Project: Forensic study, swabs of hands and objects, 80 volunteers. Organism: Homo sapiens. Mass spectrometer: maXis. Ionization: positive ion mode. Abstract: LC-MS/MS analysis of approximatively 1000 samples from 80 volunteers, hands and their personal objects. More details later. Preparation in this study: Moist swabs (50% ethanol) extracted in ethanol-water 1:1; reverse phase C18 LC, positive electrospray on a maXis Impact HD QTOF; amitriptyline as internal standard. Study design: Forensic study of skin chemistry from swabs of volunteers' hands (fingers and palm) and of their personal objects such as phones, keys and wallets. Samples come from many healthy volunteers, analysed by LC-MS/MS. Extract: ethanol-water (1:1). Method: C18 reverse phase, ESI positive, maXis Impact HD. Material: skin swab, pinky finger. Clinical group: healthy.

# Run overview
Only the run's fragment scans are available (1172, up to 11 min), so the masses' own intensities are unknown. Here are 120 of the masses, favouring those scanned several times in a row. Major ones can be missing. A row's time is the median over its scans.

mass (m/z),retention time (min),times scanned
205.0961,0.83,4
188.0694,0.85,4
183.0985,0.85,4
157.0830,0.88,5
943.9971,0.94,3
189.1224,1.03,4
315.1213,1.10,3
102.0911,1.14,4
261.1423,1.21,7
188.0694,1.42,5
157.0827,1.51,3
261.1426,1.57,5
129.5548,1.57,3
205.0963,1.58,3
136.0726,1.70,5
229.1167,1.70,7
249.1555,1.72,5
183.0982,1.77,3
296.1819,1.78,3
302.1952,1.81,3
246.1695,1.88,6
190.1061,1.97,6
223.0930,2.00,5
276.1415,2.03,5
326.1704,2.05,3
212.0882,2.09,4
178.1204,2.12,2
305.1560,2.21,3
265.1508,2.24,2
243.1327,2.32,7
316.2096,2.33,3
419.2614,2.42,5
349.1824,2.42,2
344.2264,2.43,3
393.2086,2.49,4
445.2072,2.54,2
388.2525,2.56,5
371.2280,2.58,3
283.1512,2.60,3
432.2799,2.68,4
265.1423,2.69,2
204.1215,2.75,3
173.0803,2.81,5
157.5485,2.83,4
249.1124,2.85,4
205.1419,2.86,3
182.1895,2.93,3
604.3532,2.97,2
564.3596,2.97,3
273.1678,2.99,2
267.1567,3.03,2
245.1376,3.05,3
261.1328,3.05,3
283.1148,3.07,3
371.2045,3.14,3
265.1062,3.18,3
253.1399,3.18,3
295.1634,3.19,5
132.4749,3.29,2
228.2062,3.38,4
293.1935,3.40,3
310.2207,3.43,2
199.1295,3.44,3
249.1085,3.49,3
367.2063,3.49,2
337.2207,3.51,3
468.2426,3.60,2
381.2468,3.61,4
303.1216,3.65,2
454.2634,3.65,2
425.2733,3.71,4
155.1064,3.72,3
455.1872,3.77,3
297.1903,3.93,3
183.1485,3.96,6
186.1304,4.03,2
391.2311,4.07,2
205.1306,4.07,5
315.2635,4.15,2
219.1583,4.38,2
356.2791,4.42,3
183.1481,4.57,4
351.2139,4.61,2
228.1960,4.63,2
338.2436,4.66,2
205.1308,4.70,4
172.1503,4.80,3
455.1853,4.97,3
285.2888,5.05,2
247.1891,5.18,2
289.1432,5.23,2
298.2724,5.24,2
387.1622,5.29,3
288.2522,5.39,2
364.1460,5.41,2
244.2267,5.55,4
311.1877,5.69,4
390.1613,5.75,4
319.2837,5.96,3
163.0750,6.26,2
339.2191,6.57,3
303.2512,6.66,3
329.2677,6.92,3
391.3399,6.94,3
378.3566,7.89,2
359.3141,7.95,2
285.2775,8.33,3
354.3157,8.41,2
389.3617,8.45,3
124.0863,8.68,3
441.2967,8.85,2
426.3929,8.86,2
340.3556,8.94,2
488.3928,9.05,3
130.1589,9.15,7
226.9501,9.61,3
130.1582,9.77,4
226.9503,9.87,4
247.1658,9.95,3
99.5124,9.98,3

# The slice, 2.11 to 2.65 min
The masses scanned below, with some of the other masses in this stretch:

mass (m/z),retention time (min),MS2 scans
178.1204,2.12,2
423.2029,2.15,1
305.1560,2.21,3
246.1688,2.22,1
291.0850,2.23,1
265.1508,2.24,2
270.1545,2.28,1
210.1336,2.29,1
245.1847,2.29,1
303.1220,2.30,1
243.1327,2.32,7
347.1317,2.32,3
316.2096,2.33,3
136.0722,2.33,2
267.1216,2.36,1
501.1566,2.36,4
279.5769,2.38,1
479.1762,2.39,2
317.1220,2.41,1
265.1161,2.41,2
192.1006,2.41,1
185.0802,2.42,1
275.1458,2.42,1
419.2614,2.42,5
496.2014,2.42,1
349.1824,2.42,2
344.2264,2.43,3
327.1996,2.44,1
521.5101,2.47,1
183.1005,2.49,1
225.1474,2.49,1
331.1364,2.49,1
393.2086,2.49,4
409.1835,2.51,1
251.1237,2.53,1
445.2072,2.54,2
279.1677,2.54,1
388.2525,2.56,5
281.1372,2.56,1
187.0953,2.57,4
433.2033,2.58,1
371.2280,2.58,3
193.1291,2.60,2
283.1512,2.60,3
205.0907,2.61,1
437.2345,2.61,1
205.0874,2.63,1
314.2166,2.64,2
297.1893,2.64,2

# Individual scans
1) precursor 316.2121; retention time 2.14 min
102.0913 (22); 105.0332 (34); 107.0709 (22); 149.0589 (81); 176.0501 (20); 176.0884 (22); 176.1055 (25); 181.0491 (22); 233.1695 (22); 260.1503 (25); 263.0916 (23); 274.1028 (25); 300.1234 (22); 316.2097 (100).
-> Precursor loses C4H8 to 260.1503. Small ions: 107.0709 C4H11O3+. Formula: undetermined. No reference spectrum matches.

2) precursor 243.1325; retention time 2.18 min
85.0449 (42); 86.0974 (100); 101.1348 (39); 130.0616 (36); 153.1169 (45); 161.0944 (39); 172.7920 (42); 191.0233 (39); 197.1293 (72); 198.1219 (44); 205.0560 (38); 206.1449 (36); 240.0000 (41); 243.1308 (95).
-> Formula: undetermined. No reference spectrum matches.

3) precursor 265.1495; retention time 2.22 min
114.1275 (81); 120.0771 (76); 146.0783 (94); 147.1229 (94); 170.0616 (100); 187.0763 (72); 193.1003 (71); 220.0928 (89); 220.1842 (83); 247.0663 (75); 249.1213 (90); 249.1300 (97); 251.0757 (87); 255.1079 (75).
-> Precursor loses C2H7N to 220.0928. Small ions: 147.1229 C5H15N4O+. Formula: undetermined. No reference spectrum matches.

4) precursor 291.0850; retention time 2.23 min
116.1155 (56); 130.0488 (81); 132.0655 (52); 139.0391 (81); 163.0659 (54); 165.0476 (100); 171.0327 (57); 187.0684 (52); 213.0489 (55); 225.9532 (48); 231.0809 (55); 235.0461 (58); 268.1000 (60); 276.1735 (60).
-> Best ion formula, uncertain: C15H15O6+. This scan alone may not settle the call. Much of the strong signal is not assigned to this ion.

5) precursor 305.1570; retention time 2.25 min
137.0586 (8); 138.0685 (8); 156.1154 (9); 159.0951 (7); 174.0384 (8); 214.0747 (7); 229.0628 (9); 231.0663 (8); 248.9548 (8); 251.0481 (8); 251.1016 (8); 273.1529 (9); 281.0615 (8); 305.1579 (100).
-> Best ion formula, uncertain: C12H26NaO7+. Another ion of the same compound would help confirm this.

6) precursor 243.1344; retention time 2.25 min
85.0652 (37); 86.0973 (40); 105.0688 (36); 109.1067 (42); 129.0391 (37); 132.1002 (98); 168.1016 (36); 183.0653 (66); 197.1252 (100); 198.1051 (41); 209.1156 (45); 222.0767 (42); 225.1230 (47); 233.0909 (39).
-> Precursor loses H2O to 225.1230, C2H5NO2 to 168.1016. Small ions: 86.0973 C5H12N+, 85.0652 C5H9O+. Formula: undetermined. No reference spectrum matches.

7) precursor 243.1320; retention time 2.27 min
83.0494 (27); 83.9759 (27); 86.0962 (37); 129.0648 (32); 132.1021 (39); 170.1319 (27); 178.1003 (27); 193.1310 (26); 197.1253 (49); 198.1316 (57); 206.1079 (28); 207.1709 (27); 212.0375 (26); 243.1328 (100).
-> Best ion formula, uncertain: C11H19N2O4+. This scan alone may not settle the call.

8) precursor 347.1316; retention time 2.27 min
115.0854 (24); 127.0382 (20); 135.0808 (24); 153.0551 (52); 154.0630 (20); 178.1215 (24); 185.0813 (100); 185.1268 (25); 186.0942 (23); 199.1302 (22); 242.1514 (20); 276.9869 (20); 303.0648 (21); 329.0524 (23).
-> Fragments: 185.0813 C9H13O4+, 153.0551 C8H9O3+. Best ion formula, uncertain: C15H23O9+. Much of the strong signal is not assigned to this ion.

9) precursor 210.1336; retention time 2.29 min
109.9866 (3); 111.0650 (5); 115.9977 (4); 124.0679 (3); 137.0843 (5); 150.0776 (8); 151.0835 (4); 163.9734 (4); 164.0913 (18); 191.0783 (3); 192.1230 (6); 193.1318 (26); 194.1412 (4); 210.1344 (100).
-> Precursor loses H2O to 192.1230, C2H6O to 164.0913. Best ion formula, uncertain: C9H16N5O+. This scan alone may not settle the call.

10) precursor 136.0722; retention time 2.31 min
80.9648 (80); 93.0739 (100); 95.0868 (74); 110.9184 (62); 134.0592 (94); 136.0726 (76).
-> Best ion formula, uncertain: C6H11NNaO+. Another ion of the same compound would help confirm this. Much of the strong signal is not assigned to this ion.

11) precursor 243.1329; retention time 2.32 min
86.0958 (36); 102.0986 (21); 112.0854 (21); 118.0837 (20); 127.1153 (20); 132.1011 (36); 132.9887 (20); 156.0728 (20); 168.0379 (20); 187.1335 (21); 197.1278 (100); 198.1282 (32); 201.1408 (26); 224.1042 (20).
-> Precursor loses CH2O2 to 197.1278. Small ions: 86.0958 C5H12N+. Formula candidates: C11H19N2O4+ 0.26. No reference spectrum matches.

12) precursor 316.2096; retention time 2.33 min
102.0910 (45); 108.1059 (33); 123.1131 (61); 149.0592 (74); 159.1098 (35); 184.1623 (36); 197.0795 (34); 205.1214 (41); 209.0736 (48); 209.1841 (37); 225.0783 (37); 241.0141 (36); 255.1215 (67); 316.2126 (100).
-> Best ion formula, uncertain: C16H30NO5+. The call may need more than this one scan. Much of the strong signal is not assigned to this ion.

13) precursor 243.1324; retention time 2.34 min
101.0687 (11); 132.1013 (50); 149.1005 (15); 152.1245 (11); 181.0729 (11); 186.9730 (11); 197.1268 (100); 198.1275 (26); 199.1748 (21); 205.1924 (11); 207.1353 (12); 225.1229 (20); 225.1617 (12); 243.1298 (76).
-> Precursor loses H2O to 225.1229, CH2O2 to 197.1268. Formula candidates: C11H19N2O4+ 0.73. The first would be C11H18N2O4 as [M+H]+. If C11H19N2O4+: fragments: 197.1268 C10H17N2O2+, 132.1013 C6H14NO2+. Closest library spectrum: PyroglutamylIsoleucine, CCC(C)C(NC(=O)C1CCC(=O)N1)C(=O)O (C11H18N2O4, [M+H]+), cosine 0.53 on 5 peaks; too weak to name it.

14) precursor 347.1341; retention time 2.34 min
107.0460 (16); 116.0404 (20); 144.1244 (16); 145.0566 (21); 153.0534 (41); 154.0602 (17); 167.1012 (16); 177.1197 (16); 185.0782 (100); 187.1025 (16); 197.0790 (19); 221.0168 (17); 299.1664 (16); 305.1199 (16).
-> Ion formula C15H23O9+; adduct and structure open. This scan alone may not settle the call. Much of the strong signal is not assigned to this ion.

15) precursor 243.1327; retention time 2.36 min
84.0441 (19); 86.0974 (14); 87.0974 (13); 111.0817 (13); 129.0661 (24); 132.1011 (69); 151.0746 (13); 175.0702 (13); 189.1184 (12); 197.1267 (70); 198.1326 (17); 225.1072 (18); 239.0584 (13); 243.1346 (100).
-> Precursor loses CH2O2 to 197.1267, C5H8 to 175.0702. Fragment formulas: 197.1267 C10H17N2O2+, 132.1011 C6H14NO2+. Ion C11H19N2O4+, likely [M+H]+ of C11H18N2O4; structure open.

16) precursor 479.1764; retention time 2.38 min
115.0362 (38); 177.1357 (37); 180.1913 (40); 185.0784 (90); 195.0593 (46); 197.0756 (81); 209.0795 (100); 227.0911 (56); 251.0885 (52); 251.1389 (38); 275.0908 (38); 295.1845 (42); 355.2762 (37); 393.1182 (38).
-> Ion formula C20H31O13+; adduct and structure open. This scan alone may not settle the call. Much of the strong signal is not assigned to this ion.

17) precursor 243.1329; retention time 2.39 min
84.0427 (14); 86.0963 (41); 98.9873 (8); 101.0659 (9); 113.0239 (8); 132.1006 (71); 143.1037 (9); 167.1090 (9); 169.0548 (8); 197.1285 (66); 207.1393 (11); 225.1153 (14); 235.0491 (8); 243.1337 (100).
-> Precursor loses CH2O2 to 197.1285. Assigned ions: 197.1285 C10H17N2O2+, 132.1006 C6H14NO2+, 113.0239 C5H5O3+, 86.0963 C5H12N+. Ion C11H19N2O4+, likely [M+H]+ of C11H18N2O4; structure open. Class: Carboxylic acids and derivatives.
Possible structures for C11H18N2O4 [M+H]+ (probability): Pyroglutamylleucine, CC(C)CC(NC(=O)C1CCC(=O)N1)C(=O)O (13%); PyroglutamylIsoleucine, CCC(C)C(NC(=O)C1CCC(=O)N1)C(=O)O (3%); other (84%)

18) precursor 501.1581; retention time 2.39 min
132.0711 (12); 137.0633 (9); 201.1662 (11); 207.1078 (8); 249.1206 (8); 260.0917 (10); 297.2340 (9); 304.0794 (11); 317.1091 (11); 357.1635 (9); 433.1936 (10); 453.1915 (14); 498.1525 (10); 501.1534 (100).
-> Best ion formula, uncertain: C20H30NaO13+. Another ion of the same compound would help confirm this.

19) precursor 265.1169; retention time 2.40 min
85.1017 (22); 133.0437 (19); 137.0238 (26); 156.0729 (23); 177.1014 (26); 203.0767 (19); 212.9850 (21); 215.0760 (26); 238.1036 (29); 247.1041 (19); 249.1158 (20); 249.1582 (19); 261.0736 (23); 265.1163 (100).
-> Best ion formula, uncertain: C11H18N2NaO4+. Another ion of the same compound would help confirm this.

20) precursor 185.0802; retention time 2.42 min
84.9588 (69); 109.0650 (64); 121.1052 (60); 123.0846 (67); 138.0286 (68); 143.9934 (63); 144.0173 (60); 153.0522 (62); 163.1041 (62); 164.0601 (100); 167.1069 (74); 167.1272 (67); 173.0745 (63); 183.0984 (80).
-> Small ions: 109.0650 C7H9O+. Formula: undetermined. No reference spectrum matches.

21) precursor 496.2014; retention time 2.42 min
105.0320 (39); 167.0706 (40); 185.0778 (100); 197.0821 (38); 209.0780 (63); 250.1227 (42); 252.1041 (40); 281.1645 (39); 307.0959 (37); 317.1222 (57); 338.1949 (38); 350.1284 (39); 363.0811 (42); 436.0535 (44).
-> Best ion formula, uncertain: C20H34NO13+. Another ion of the same compound would help confirm this.

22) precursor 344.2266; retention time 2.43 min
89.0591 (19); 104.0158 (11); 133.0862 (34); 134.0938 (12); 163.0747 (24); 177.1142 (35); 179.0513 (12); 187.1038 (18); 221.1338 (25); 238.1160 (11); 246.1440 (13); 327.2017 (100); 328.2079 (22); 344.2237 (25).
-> Precursor loses NH3 to 327.2017. Ion formula C14H34NO8+; adduct and structure open. Class: Organooxygen compounds. This scan alone may not settle the call.

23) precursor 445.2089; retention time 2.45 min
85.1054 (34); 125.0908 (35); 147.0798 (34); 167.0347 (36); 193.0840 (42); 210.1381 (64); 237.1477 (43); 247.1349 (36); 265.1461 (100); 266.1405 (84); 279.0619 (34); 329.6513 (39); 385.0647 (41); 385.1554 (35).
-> Precursor loses C6H12O6 to 265.1461. Best ion formula, uncertain: C21H33O10+. This scan alone may not settle the call. Much of the strong signal is not assigned to this ion.

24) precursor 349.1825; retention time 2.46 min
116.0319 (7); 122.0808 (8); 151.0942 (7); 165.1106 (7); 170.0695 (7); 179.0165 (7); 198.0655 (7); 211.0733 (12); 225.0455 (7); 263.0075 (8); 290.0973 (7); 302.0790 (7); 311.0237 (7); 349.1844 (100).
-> Best ion formula, uncertain: C14H30NaO8+. Another ion of the same compound would help confirm this.

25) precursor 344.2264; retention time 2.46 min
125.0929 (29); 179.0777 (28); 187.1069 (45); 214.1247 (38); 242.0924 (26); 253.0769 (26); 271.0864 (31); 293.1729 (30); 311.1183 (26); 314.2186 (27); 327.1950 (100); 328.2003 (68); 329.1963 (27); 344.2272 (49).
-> Ion formula C14H34NO8+; adduct and structure open. This scan alone may not settle the call. Much of the strong signal is not assigned to this ion.

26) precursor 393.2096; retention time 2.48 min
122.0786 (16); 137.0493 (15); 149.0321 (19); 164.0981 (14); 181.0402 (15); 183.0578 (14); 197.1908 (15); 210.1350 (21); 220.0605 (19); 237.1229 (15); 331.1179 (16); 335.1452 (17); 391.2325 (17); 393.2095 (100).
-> Best ion formula, uncertain: C16H34NaO9+. Another ion of the same compound would help confirm this. Much of the strong signal is not assigned to this ion.

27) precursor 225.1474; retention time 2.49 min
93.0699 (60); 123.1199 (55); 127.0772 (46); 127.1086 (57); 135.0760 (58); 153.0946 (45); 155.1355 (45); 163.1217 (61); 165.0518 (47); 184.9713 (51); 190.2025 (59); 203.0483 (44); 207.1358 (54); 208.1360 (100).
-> Precursor loses H2O to 207.1358. Best ion formula, uncertain: C13H21O3+. This scan alone may not settle the call. Much of the strong signal is not assigned to this ion.

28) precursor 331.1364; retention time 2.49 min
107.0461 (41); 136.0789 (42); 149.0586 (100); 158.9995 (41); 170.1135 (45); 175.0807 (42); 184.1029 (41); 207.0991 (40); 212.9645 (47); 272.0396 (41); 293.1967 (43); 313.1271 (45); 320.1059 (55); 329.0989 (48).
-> Precursor loses H2O to 313.1271. Formula: undetermined. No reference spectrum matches.

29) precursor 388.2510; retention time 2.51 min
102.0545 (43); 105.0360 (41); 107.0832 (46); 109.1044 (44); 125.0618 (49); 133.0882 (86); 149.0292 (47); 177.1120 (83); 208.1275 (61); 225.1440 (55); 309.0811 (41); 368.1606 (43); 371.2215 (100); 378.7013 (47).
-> Best ion formula, uncertain: C16H38NO9+. This scan alone may not settle the call. Much of the strong signal is not assigned to this ion.

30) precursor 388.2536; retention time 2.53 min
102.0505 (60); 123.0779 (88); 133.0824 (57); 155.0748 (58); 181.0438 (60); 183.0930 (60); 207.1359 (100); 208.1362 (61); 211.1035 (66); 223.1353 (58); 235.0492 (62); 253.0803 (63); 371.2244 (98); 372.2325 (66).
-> Best ion formula, uncertain: C16H38NO9+. This scan alone may not settle the call. Much of the strong signal is not assigned to this ion.

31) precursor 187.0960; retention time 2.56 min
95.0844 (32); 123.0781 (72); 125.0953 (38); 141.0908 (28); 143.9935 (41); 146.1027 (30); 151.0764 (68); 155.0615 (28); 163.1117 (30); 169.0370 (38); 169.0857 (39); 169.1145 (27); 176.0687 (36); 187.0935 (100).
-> Precursor loses H2O to 169.0857, CH2O2 to 141.0908. Formula: undetermined. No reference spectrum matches.

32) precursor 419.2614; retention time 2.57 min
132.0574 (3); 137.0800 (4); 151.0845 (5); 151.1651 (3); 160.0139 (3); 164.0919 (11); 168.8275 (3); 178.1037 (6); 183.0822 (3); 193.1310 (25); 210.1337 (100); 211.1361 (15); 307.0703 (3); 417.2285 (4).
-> Assigned product ions: 210.1337 C9H16N5O+, 164.0919 C7H10N5+. Best ion formula, uncertain: C18H31N10O2+.

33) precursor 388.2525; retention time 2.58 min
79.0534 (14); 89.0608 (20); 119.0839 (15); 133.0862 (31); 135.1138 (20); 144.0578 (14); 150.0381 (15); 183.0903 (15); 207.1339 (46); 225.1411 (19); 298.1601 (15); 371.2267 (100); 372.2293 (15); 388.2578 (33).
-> Precursor loses NH3 to 371.2267. Best ion formula, uncertain: C16H38NO9+. This scan alone may not settle the call. Much of the strong signal is not assigned to this ion.

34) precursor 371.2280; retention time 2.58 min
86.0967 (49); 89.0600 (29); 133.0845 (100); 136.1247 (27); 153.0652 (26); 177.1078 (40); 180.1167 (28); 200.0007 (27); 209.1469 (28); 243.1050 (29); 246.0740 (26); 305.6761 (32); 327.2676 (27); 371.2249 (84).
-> Small ions: 89.0600 C4H9O2+, 86.0967 C5H12N+. Formula: undetermined. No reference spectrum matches.

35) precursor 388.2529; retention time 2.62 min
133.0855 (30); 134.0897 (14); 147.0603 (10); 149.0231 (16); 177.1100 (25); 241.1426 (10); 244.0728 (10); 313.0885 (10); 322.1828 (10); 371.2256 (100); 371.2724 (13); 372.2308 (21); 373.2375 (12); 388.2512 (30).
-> Precursor loses NH3 to 371.2256. [M+NH4]+ of C16H34O9, probably Octaethylene glycol, OCCOCCOCCOCCOCCOCCOCCOCCO. This scan alone may not settle the call.
Possible structures for C16H34O9 [M+NH4]+ (probability): Octaethylene glycol, OCCOCCOCCOCCOCCOCCOCCOCCO (77%); other (23%)

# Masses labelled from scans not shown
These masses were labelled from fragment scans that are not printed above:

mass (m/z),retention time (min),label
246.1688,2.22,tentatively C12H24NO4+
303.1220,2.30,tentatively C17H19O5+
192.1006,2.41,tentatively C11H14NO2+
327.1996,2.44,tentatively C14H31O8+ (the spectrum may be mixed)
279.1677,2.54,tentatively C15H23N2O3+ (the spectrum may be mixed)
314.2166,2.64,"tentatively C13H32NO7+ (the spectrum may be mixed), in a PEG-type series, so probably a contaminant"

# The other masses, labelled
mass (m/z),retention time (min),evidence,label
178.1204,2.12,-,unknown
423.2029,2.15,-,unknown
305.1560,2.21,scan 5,"tentatively C12H26NaO7+, in a PEG-type series, so probably a contaminant"
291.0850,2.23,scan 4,tentatively C15H15O6+ (the spectrum may be mixed)
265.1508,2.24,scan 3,unknown
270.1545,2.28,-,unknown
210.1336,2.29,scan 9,tentatively C9H16N5O+
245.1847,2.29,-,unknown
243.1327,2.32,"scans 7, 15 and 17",probably C11H18N2O4 [M+H]+
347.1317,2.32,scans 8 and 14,tentatively C15H23O9+ (the spectrum may be mixed)
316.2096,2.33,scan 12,tentatively C16H30NO5+ (the spectrum may be mixed)
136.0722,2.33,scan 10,tentatively C6H11NNaO+ (the spectrum may be mixed)
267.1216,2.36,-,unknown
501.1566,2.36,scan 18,tentatively C20H30NaO13+
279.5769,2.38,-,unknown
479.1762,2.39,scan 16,probably C20H31O13+ (the spectrum may be mixed)
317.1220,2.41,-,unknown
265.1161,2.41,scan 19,tentatively C11H18N2NaO4+
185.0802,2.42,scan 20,unknown
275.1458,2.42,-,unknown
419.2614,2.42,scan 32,tentatively C18H31N10O2+
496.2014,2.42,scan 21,tentatively C20H34NO13+
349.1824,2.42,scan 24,"tentatively C14H30NaO8+, in a PEG-type series, so probably a contaminant"
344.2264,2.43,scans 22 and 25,probably C14H34NO8+
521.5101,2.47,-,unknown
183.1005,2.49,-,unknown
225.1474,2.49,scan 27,tentatively C13H21O3+ (the spectrum may be mixed)
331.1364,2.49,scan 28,unknown
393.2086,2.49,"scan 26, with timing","probably [M+Na]+ of the molecule that gives 388.2525 (likely Octaethylene glycol), usually a lab contaminant"
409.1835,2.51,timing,"probably [M+K]+ of the molecule that gives 388.2525 (likely Octaethylene glycol), usually a lab contaminant"
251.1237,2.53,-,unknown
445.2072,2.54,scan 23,tentatively C21H33O10+ (the spectrum may be mixed)
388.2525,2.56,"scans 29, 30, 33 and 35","likely Octaethylene glycol, C16H34O9 [M+NH4]+, usually a lab contaminant"
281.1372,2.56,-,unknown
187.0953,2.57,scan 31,unknown
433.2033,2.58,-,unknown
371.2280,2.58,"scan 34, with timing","probably [M+H]+ of the molecule that gives 388.2525 (likely Octaethylene glycol), usually a lab contaminant"
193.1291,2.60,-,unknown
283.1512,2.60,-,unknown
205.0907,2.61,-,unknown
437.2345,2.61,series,"likely an ethoxylated polymer, one of a series with steps of C2H4O"
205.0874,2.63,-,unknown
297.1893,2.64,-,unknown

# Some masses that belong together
- At 2.56 min, 4 masses probably come from one molecule, likely Octaethylene glycol (C16H34O9), usually a lab contaminant: 388.2525 [M+NH4]+, 371.2280 [M+H]+, 393.2086 [M+Na]+ and 409.1835 [M+K]+.